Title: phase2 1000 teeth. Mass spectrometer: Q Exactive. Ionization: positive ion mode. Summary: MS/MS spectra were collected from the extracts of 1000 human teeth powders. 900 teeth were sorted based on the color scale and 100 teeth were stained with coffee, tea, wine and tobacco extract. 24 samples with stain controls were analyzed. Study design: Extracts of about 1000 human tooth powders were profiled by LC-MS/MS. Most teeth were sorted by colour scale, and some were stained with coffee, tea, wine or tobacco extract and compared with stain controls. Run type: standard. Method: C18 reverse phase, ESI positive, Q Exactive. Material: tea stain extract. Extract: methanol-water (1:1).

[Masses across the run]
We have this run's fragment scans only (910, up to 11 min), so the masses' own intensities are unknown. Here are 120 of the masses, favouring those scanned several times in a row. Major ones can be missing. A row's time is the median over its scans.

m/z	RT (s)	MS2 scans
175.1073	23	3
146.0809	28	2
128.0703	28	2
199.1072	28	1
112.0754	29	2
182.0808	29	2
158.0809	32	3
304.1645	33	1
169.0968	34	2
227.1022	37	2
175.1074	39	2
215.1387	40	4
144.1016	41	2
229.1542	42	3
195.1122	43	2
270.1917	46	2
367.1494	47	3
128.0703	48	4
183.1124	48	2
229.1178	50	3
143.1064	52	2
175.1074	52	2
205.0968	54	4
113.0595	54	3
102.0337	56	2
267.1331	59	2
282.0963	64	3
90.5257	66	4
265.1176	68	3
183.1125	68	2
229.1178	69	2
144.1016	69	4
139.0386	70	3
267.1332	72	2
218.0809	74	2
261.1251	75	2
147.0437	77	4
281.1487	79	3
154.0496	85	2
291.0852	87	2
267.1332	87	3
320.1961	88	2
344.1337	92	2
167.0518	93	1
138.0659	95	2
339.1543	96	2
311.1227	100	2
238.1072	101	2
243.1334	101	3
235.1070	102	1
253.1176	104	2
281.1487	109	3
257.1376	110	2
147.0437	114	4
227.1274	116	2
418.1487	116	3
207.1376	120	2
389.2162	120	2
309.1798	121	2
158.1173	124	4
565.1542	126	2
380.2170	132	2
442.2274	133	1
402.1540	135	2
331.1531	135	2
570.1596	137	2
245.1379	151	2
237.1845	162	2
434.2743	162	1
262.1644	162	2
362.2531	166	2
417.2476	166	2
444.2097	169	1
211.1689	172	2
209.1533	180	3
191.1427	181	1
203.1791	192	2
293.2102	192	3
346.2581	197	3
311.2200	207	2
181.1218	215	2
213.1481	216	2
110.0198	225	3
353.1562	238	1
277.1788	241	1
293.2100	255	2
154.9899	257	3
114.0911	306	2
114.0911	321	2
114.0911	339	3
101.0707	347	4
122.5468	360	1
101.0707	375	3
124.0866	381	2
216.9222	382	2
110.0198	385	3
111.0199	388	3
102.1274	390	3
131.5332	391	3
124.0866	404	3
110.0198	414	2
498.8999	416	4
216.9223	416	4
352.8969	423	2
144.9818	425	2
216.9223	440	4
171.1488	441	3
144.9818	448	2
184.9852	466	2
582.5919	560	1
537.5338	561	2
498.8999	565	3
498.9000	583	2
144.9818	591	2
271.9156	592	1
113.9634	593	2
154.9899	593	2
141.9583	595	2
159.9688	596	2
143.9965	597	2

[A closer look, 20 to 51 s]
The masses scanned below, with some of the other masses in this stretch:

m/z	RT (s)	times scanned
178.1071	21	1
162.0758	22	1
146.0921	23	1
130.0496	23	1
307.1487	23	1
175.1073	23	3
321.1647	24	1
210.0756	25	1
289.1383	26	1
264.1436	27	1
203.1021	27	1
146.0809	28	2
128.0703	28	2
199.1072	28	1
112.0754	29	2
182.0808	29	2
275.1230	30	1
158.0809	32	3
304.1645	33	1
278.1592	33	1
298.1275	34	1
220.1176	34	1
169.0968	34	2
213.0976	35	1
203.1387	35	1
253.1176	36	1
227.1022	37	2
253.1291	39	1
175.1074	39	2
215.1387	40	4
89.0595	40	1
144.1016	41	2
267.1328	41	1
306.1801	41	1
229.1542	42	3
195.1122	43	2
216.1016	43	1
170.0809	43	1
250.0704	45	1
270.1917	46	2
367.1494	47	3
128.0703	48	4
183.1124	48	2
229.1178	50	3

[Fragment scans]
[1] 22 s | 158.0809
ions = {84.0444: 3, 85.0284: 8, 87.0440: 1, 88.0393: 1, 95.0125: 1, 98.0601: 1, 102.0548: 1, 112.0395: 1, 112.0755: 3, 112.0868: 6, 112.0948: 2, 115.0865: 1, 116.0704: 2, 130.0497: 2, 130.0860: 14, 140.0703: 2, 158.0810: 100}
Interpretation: The ion is C7H12NO3+.
Ranked candidates for C7H13NO4 [M+H-H2O]+:
Poly(gamma-ethyl L-glutamate), CCOC(=O)CCC(N)C(=O)O 6%
2-(ethylamino)pentanedioic acid, CCNC(CCC(=O)O)C(=O)O 5%
not listed 89%
Assigned peaks:
m/z 84.0444 C4H6NO+ (C3H6O2 lost)
m/z 85.0284 C4H5O2+ (C3H7NO lost)
m/z 87.0440 C4H7O2+ (C3H5NO lost)
m/z 88.0393 C3H6NO2+ (C4H6O lost)
m/z 95.0125 C5H3O2+
m/z 98.0601 C5H8NO+ (C2H4O2 lost)
m/z 102.0548 C4H8NO2+ (C3H4O lost)
m/z 112.0395 C5H6NO2+ (C2H6O lost)
m/z 112.0755 C6H10NO+ (CH2O2 lost)
m/z 116.0704 C5H10NO2+ (C2H2O lost)
m/z 130.0497 C5H8NO3+ (C2H4 lost)
m/z 130.0860 C6H12NO2+ (CO lost)
m/z 140.0703 C7H10NO2+ (H2O lost)
m/z 158.0810 C7H12NO3+ precursor

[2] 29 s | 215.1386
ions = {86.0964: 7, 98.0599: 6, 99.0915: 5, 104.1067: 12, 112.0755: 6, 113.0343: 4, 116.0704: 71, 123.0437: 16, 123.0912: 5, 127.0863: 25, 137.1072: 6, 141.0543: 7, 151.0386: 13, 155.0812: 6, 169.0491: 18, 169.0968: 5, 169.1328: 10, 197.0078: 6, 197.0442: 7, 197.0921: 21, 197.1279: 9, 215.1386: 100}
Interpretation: C10H19N2O3+; most likely C10H18N2O3 as [M+H]+. No structure assigned. Class: Carboxylic acids and derivatives.
Assigned peaks:
m/z 86.0964 C5H12N+
m/z 98.0599 C5H8NO+
m/z 99.0915 C5H11N2+
m/z 104.1067 C5H14NO+
m/z 112.0755 C6H10NO+
m/z 113.0343 C4H5N2O2+
m/z 116.0704 C5H10NO2+ (C5H9NO lost)
m/z 123.0437 C7H7O2+
m/z 123.0912 C7H11N2+ (C3H8O3 lost)
m/z 127.0863 C6H11N2O+ (C4H8O2 lost)
m/z 137.1072 C8H13N2+ (C2H6O3 lost)
m/z 141.0543 C7H9O3+ (C3H10N2 lost)
m/z 155.0812 C7H11N2O2+ (C3H8O lost)
m/z 169.0968 C8H13N2O2+ (C2H6O lost)
m/z 169.1328 C9H17N2O+ (CH2O2 lost)
m/z 197.1279 C10H17N2O2+ (H2O lost)
m/z 215.1386 C10H19N2O3+ precursor

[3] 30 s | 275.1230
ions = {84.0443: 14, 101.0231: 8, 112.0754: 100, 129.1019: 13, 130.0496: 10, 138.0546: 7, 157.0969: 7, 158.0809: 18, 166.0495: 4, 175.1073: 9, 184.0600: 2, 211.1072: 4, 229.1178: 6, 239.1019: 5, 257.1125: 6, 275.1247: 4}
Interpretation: [M+H]+ of C11H18N2O6, probably CCNC(=O)CCC(NC(=O)CCC(=O)O)C(=O)O. Class: Carboxylic acids and derivatives.
Ranked candidates for C11H18N2O6 [M+H]+:
CCNC(=O)CCC(NC(=O)CCC(=O)O)C(=O)O 76%
not listed 24%
Assigned peaks:
m/z 84.0443 C4H6NO+
m/z 101.0231 C4H5O3+ from *C(=O)CCC(=O)O
m/z 112.0754 C6H10NO+
m/z 129.1019 C6H13N2O+
m/z 130.0496 C5H8NO3+
m/z 138.0546 C7H8NO2+
m/z 157.0969 C7H13N2O2+
m/z 158.0809 C7H12NO3+ from *C(CCC(=O)NCC)C(=O)O
m/z 166.0495 C8H8NO3+
m/z 175.1073 C7H15N2O3+ from *NC(CCC(=O)NCC)C(=O)O
m/z 211.1072 C10H15N2O3+ (CH2O2 + H2O lost)
m/z 229.1178 C10H17N2O4+ (CH2O2 lost)
m/z 239.1019 C11H15N2O4+ (2 H2O lost)
m/z 257.1125 C11H17N2O5+ (H2O lost)
m/z 275.1247 C11H19N2O6+ precursor

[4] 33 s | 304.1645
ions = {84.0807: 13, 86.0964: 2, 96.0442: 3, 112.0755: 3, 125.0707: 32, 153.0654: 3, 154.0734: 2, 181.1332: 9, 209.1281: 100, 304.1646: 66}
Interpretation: Ranked ion formulas (unconfirmed): C16H22N3O3+, score 0.75. Top candidate: [M+H]+ of C16H21N3O3. If C16H22N3O3+: fragments: 209.1281 C11H17N2O2+, 181.1332 C10H17N2O+, 125.0707 C6H9N2O+, 84.0807 C5H10N+.

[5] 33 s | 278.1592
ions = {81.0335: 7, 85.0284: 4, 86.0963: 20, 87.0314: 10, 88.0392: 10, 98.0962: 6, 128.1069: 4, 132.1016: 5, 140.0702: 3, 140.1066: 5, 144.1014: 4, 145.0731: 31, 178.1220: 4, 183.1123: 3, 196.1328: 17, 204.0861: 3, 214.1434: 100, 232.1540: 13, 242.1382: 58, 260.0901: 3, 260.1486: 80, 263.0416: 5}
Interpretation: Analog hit: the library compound | CC(C)(C)C(N)C(=O)OCC(=O)C(O)C(O)C(O)CO | [M+H]+ | delta -15.9949 | -O. (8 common, 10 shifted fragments) Likely C12H23NO6, observed as [M+H]+. The formula is firmer than the structure.
Assigned peaks:
m/z 81.0335 C5H5O+
m/z 85.0284 C4H5O2+
m/z 86.0963 C5H12N+
m/z 98.0962 C6H12N+
m/z 128.1069 C7H14NO+
m/z 132.1016 C6H14NO2+
m/z 140.0702 C7H10NO2+
m/z 144.1014 C7H14NO2+
m/z 196.1328 C11H18NO2+
m/z 214.1434 C11H20NO3+ (CH2O2 + H2O lost)
m/z 232.1540 C11H22NO4+ (CH2O2 lost)
m/z 242.1382 C12H20NO4+ (2 H2O lost)
m/z 260.1486 C12H22NO5+ (H2O lost)

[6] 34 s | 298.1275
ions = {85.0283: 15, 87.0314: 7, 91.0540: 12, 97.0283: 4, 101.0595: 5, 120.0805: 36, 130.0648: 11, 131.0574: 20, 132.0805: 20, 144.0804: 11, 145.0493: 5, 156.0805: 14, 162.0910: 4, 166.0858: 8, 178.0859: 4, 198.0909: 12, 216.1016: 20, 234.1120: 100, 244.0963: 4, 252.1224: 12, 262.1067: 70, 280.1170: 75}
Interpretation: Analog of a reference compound (O=CC(NC(Cc1ccccc1)C(=O)O)C(O)C(O)C(O)CO); mass difference -30.0106, -CH2O. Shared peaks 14, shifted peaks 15. So [M+H]+ of C14H19NO6. Treat the relationship as a lead only.
Assigned peaks:
m/z 85.0283 C4H5O2+
m/z 91.0540 C7H7+
m/z 97.0283 C5H5O2+
m/z 120.0805 C8H10N+
m/z 130.0648 C9H8N+
m/z 132.0805 C9H10N+
m/z 144.0804 C10H10N+
m/z 156.0805 C11H10N+
m/z 162.0910 C10H12NO+
m/z 166.0858 C9H12NO2+
m/z 178.0859 C10H12NO2+
m/z 198.0909 C13H12NO+
m/z 216.1016 C13H14NO2+
m/z 234.1120 C13H16NO3+ (CH2O2 + H2O lost)
m/z 244.0963 C14H14NO3+ (3 H2O lost)
m/z 252.1224 C13H18NO4+ (CH2O2 lost)
m/z 262.1067 C14H16NO4+ (2 H2O lost)
m/z 280.1170 C14H18NO5+ (H2O lost)

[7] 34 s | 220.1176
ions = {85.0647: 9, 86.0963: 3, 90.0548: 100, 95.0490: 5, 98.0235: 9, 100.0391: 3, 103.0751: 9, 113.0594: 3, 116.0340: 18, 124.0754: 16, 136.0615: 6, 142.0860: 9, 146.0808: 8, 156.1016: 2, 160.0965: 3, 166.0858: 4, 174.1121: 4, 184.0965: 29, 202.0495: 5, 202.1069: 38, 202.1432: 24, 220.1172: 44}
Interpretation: Putatively pantothenic acid (C9H17NO5, [M+H]+): CC(C)(CO)C(O)C(=O)NCCC(=O)O. Compound class: Organic oxygen compounds > Organooxygen compounds.
Assigned peaks:
m/z 85.0647 C5H9O+
m/z 86.0963 C5H12N+
m/z 90.0548 C3H8NO2+
m/z 95.0490 C6H7O+
m/z 98.0235 C4H4NO2+
m/z 100.0391 C4H6NO2+
m/z 103.0751 C5H11O2+ from *C(O)C(C)(C)CO
m/z 113.0594 C6H9O2+
m/z 116.0340 C4H6NO3+ from *C(=O)NCCC(=O)O
m/z 124.0754 C7H10NO+
m/z 142.0860 C7H12NO2+ (C2H6O3 lost)
m/z 156.1016 C8H14NO2+ (CH2O2 + H2O lost)
m/z 160.0965 C7H14NO3+ from *CNC(=O)C(O)C(C)(C)CO
m/z 166.0858 C9H12NO2+ (3 H2O lost)
m/z 174.1121 C8H16NO3+ (CH2O2 lost)
m/z 184.0965 C9H14NO3+ (2 H2O lost)
m/z 202.1069 C9H16NO4+ (H2O lost)
m/z 220.1172 C9H18NO5+ precursor

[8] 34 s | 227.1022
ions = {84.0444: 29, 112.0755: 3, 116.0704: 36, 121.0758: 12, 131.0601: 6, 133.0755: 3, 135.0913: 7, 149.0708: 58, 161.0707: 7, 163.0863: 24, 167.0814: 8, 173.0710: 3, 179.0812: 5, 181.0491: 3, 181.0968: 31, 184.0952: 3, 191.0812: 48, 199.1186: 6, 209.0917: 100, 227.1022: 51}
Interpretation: C10H15N2O4+; most likely C10H14N2O4 as [M+H]+. No structure assigned.
Assigned peaks:
m/z 84.0444 C4H6NO+
m/z 116.0704 C5H10NO2+
m/z 121.0758 C7H9N2+
m/z 131.0601 C8H7N2+
m/z 135.0913 C8H11N2+ (C2H4O4 lost)
m/z 149.0708 C8H9N2O+ (C2H6O3 lost)
m/z 161.0707 C9H9N2O+
m/z 163.0863 C9H11N2O+ (CH2O2 + H2O lost)
m/z 167.0814 C8H11N2O2+ (C2H4O2 lost)
m/z 179.0812 C9H11N2O2+ (CH4O2 lost)
m/z 181.0968 C9H13N2O2+ (CH2O2 lost)
m/z 191.0812 C10H11N2O2+ (2 H2O lost)
m/z 209.0917 C10H13N2O3+ (H2O lost)
m/z 227.1022 C10H15N2O4+ precursor

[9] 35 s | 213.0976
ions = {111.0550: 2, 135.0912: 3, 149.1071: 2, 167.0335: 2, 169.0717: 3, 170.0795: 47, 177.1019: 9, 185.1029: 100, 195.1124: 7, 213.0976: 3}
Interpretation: [M+H]+ of C8H12N4O3, probably CN(C=O)c1c(N)n(C)c(=O)n(C)c1=O. Class: Diazines.
Ranked candidates for C8H12N4O3 [M+H]+:
CN(C=O)c1c(N)n(C)c(=O)n(C)c1=O 70%
not listed 30%
Assigned peaks:
m/z 170.0795 C6H10N4O2+•
m/z 185.1029 C7H13N4O2+ (CO lost)
m/z 213.0976 C8H13N4O3+ precursor

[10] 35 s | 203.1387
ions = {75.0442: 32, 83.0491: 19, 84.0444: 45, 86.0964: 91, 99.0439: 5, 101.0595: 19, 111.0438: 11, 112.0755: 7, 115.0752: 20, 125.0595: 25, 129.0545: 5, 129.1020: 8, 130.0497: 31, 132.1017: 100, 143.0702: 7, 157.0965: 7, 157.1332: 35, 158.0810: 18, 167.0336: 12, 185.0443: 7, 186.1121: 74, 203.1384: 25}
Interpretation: C9H19N2O3+; most likely C9H18N2O3 as [M+H]+. No structure assigned.
Ranked candidates for C9H18N2O3 [M+H]+:
Ala-Ile, CCC(C)C(NC(=O)C(C)N)C(=O)O 7%
Ala-Leu, CC(C)CC(NC(=O)C(C)N)C(=O)O 6%
H-Beta-Ala-Leu-OH, CC(C)CC(NC(=O)CCN)C(=O)O 4%
not listed 83%
Assigned peaks:
m/z 75.0442 C3H7O2+
m/z 83.0491 C5H7O+
m/z 84.0444 C4H6NO+
m/z 86.0964 C5H12N+
m/z 99.0439 C5H7O2+
m/z 101.0595 C5H9O2+
m/z 111.0438 C6H7O2+
m/z 112.0755 C6H10NO+ (C3H9NO2 lost)
m/z 115.0752 C6H11O2+ (C3H8N2O lost)
m/z 125.0595 C7H9O2+
m/z 129.0545 C6H9O3+ (C3H10N2 lost)
m/z 129.1020 C6H13N2O+ (C3H6O2 lost)
m/z 130.0497 C5H8NO3+ (C4H11N lost)
m/z 132.1017 C6H14NO2+ (C3H5NO lost)
m/z 143.0702 C7H11O3+ (C2H8N2 lost)
m/z 157.0965 C7H13N2O2+ (C2H6O lost)
m/z 157.1332 C8H17N2O+ (CH2O2 lost)
m/z 158.0810 C7H12NO3+ (C2H7N lost)
m/z 186.1121 C9H16NO3+ (NH3 lost)
m/z 203.1384 C9H19N2O3+ precursor

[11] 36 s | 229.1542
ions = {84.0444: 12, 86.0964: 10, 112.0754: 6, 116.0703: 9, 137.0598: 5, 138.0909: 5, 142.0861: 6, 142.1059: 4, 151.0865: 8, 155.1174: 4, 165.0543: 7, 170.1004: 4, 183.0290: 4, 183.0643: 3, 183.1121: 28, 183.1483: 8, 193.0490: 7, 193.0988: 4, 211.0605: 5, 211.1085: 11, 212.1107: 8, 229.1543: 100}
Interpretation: C11H21N2O3+; most likely C11H20N2O3 as [M+H]+. No structure assigned. Class: Carboxylic acids and derivatives. A better scan would help confirm this.
Assigned peaks:
m/z 84.0444 C4H6NO+
m/z 86.0964 C5H12N+
m/z 112.0754 C6H10NO+
m/z 116.0703 C5H10NO2+
m/z 137.0598 C8H9O2+
m/z 138.0909 C8H12NO+ (C3H9NO2 lost)
m/z 142.0861 C7H12NO2+ (C4H9NO lost)
m/z 151.0865 C8H11N2O+
m/z 155.1174 C8H15N2O+ (C3H6O2 lost)
m/z 183.1121 C9H15N2O2+ (C2H6O lost)
m/z 183.1483 C10H19N2O+ (CH2O2 lost)
m/z 229.1543 C11H21N2O3+ precursor

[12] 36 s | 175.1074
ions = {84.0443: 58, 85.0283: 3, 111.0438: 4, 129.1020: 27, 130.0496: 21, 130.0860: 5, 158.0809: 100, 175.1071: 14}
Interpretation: [M+H]+ of C7H14N2O3, probably Theanine, CCNC(=O)CCC(N)C(=O)O. Class: Carboxylic acids and derivatives.
Ranked candidates for C7H14N2O3 [M+H]+:
Theanine, CCNC(=O)CCC(N)C(=O)O 88%
not listed 12%
Assigned peaks:
m/z 84.0443 C4H6NO+ (C3H9NO2 lost)
m/z 129.1020 C6H13N2O+ (CH2O2 lost)
m/z 130.0496 C5H8NO3+ (C2H7N lost)
m/z 130.0860 C6H12NO2+ (CH3NO lost)
m/z 158.0809 C7H12NO3+ (NH3 lost)
m/z 175.1071 C7H15N2O3+ precursor

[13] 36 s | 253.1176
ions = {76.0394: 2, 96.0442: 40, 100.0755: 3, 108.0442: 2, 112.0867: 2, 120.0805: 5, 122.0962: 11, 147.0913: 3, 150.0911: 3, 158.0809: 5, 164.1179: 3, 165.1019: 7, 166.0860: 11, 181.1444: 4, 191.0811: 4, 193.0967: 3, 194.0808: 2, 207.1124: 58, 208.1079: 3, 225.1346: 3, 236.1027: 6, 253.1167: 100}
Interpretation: The ion is C12H17N2O4+. Class: Carboxylic acids and derivatives.
Assigned peaks:
m/z 76.0394 C2H6NO2+
m/z 96.0442 C5H6NO+
m/z 100.0755 C5H10NO+
m/z 120.0805 C8H10N+
m/z 122.0962 C8H12N+
m/z 147.0913 C9H11N2+
m/z 150.0911 C9H12NO+
m/z 158.0809 C7H12NO3+ (C5H5NO lost)
m/z 165.1019 C9H13N2O+ (C3H4O3 lost)
m/z 166.0860 C9H12NO2+ (C3H5NO2 lost)
m/z 191.0811 C10H11N2O2+ (C2H6O2 lost)
m/z 193.0967 C10H13N2O2+ (C2H4O2 lost)
m/z 207.1124 C11H15N2O2+ (CH2O2 lost)
m/z 253.1167 C12H17N2O4+ precursor

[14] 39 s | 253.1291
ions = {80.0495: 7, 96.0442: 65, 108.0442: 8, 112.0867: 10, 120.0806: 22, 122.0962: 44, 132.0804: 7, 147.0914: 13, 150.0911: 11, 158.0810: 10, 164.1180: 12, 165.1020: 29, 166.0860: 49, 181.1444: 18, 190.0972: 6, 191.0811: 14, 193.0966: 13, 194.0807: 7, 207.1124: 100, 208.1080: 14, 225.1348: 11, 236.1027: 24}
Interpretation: C11H17N4O3+; most likely C11H16N4O3 as [M+H]+. No structure assigned.
Assigned peaks:
m/z 80.0495 C5H6N+
m/z 96.0442 C5H6NO+
m/z 108.0442 C6H6NO+
m/z 112.0867 C5H10N3+
m/z 120.0806 C8H10N+
m/z 122.0962 C8H12N+
m/z 132.0804 C9H10N+
m/z 147.0914 C9H11N2+
m/z 150.0911 C9H12NO+
m/z 158.0810 C7H12NO3+ (C4H5N3 lost)
m/z 164.1180 C9H14N3+ (C2H3NO3 lost)
m/z 165.1020 C9H13N2O+ (C2H4N2O2 lost)
m/z 166.0860 C9H12NO2+ (C2H5N3O lost)
m/z 181.1444 C9H17N4+ (C2O3 lost)
m/z 190.0972 C10H12N3O+ (CH5NO2 lost)
m/z 191.0811 C10H11N2O2+ (CH6N2O lost)
m/z 193.0966 C10H13N2O2+ (CH4N2O lost)
m/z 194.0807 C10H12NO3+ (CH5N3 lost)
m/z 208.1080 C10H14N3O2+ (CH3NO lost)
m/z 225.1348 C10H17N4O2+ (CO lost)
m/z 236.1027 C11H14N3O3+ (NH3 lost)

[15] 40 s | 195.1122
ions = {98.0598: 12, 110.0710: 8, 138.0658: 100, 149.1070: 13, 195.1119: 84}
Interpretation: Tentative composition C10H15N2O2+. A better scan would help confirm this.

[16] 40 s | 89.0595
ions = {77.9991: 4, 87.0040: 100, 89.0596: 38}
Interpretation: Tentative composition C4H9O2+. A better scan would help confirm this.

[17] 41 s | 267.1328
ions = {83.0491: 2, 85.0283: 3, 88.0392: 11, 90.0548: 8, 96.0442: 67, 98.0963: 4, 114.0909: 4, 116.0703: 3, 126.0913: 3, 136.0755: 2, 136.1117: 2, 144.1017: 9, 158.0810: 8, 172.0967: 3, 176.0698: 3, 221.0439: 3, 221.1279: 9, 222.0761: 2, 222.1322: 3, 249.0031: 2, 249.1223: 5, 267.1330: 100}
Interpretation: C13H19N2O4+; most likely C13H18N2O4 as [M+H]+. No structure assigned. Class: Carboxylic acids and derivatives.
Ranked candidates for C13H18N2O4 [M+H]+:
3-methyl-2-(2-pyridin-3-yloxypropanoylamino)butanoic acid, CC(Oc1cccnc1)C(=O)NC(C(=O)O)C(C)C 50%
not listed 50%
Assigned peaks:
m/z 85.0283 C4H5O2+
m/z 88.0392 C3H6NO2+
m/z 90.0548 C3H8NO2+
m/z 96.0442 C5H6NO+
m/z 98.0963 C6H12N+
m/z 114.0909 C6H12NO+
m/z 116.0703 C5H10NO2+
m/z 144.1017 C7H14NO2+
m/z 158.0810 C7H12NO3+
m/z 172.0967 C8H14NO3+ (C5H5NO lost)
m/z 176.0698 C10H10NO2+ (C3H9NO2 lost)
m/z 221.1279 C12H17N2O2+ (CH2O2 lost)
m/z 249.1223 C13H17N2O3+ (H2O lost)
m/z 267.1330 C13H19N2O4+ precursor

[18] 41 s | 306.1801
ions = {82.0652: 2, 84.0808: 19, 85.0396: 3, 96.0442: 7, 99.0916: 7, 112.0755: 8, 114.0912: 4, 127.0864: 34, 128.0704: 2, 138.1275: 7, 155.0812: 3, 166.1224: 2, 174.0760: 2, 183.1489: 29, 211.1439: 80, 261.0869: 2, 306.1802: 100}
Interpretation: Ranked ion formulas (unconfirmed): C16H24N3O3+, score 0.36. Fragments with one fitting formula: 138.1275 C9H16N+, 127.0864 C6H11N2O+, 112.0755 C6H10NO+, 99.0916 C5H11N2+, 96.0442 C5H6NO+, 84.0808 C5H10N+.

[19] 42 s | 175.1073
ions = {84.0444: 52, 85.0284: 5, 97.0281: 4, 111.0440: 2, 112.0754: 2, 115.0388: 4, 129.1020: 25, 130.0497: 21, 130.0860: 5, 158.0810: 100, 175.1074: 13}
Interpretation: [M+H]+ of C7H14N2O3, probably Theanine, CCNC(=O)CCC(N)C(=O)O. Class: Carboxylic acids and derivatives.
Ranked candidates for C7H14N2O3 [M+H]+:
Theanine, CCNC(=O)CCC(N)C(=O)O 88%
not listed 12%
Assigned peaks:
m/z 84.0444 C4H6NO+ (C3H9NO2 lost)
m/z 85.0284 C4H5O2+ (C3H10N2O lost)
m/z 97.0281 C5H5O2+
m/z 115.0388 C5H7O3+ (C2H8N2 lost)
m/z 129.1020 C6H13N2O+ (CH2O2 lost)
m/z 130.0497 C5H8NO3+ (C2H7N lost)
m/z 130.0860 C6H12NO2+ (CH3NO lost)
m/z 158.0810 C7H12NO3+ (NH3 lost)
m/z 175.1074 C7H15N2O3+ precursor

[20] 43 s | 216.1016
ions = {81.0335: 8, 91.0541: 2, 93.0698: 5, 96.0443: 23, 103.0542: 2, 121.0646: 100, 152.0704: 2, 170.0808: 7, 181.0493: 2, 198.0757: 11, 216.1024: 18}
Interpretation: The ion is C13H14NO2+.
Assigned peaks:
m/z 81.0335 C5H5O+
m/z 93.0698 C7H9+
m/z 96.0443 C5H6NO+
m/z 121.0646 C8H9O+ (C5H5NO lost)
m/z 216.1024 C13H14NO2+ precursor

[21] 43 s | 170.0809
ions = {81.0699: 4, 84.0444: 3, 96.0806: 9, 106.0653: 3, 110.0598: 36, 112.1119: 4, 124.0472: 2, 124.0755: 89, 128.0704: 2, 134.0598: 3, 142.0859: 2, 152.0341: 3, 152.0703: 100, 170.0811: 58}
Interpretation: The ion is C8H12NO3+.
Assigned peaks:
m/z 81.0699 C6H9+ (C2H3NO3 lost)
m/z 96.0806 C6H10N+ (C2H2O3 lost)
m/z 110.0598 C6H8NO+ (C2H4O2 lost)
m/z 124.0755 C7H10NO+ (CH2O2 lost)
m/z 152.0703 C8H10NO2+ (H2O lost)
m/z 170.0811 C8H12NO3+ precursor

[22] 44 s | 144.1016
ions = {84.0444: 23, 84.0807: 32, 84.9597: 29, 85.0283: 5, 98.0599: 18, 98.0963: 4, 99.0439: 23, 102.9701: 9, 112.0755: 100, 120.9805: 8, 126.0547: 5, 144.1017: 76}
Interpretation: The ion is C7H14NO2+.
Assigned peaks:
m/z 84.0444 C4H6NO+ (C3H8O lost)
m/z 84.0807 C5H10N+ (C2H4O2 lost)
m/z 85.0283 C4H5O2+ (C3H9N lost)
m/z 98.0599 C5H8NO+ (C2H6O lost)
m/z 99.0439 C5H7O2+ (C2H7N lost)
m/z 112.0755 C6H10NO+ (CH4O lost)
m/z 144.1017 C7H14NO2+ precursor

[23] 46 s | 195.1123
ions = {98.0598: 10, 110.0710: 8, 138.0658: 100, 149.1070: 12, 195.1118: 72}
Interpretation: Tentative composition C10H15N2O2+. A better scan would help confirm this.

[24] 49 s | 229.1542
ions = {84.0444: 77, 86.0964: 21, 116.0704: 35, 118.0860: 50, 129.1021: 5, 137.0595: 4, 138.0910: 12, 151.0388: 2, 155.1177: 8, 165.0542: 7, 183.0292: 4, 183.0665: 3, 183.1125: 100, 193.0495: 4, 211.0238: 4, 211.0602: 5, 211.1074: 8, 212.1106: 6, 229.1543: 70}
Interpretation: Tentative composition C11H21N2O3+. Class: Carboxylic acids and derivatives.
Assigned peaks:
m/z 84.0444 C4H6NO+
m/z 86.0964 C5H12N+
m/z 116.0704 C5H10NO2+
m/z 118.0860 C5H12NO2+
m/z 129.1021 C6H13N2O+
m/z 137.0595 C8H9O2+
m/z 138.0910 C8H12NO+ (C3H9NO2 lost)
m/z 155.1177 C8H15N2O+ (C3H6O2 lost)
m/z 183.1125 C9H15N2O2+ (C2H6O lost)
m/z 229.1543 C11H21N2O3+ precursor

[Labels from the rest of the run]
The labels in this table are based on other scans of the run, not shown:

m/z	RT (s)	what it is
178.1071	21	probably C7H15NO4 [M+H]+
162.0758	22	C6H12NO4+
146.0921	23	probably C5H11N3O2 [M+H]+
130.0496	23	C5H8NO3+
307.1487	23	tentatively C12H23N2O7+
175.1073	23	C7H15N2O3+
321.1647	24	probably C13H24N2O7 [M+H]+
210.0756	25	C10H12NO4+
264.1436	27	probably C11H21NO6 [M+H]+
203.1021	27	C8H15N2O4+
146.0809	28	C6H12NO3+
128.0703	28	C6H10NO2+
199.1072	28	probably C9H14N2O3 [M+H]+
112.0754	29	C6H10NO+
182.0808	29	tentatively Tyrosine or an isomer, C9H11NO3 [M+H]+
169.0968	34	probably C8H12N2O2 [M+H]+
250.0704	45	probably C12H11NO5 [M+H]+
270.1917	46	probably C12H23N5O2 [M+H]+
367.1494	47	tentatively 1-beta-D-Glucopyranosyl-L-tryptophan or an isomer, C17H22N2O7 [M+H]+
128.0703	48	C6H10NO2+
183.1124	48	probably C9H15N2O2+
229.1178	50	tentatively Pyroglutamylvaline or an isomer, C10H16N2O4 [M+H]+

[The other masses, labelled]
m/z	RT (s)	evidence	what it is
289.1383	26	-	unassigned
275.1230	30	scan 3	likely CCNC(=O)CCC(NC(=O)CCC(=O)O)C(=O)O, C11H18N2O6 [M+H]+
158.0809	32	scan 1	C7H12NO3+
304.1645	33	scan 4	unassigned
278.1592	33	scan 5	probably C12H23NO6 [M+H]+
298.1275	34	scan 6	probably C14H19NO6 [M+H]+
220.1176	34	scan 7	putatively pantothenic acid, C9H17NO5 [M+H]+
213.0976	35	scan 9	likely CN(C=O)c1c(N)n(C)c(=O)n(C)c1=O, C8H12N4O3 [M+H]+
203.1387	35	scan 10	probably C9H18N2O3 [M+H]+
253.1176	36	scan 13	C12H17N2O4+
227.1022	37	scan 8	probably C10H14N2O4 [M+H]+
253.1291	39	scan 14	probably C11H16N4O3 [M+H]+
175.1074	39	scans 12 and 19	likely Theanine, C7H14N2O3 [M+H]+
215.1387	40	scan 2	probably C10H18N2O3 [M+H]+
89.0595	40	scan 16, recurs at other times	tentatively C4H9O2+ (perhaps background, or a peak's tail)
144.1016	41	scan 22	C7H14NO2+
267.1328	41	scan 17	probably C13H18N2O4 [M+H]+
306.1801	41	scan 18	unassigned
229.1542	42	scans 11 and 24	probably C11H20N2O3 [M+H]+
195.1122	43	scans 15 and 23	tentatively C10H15N2O2+
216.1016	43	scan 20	C13H14NO2+
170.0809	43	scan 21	C8H12NO3+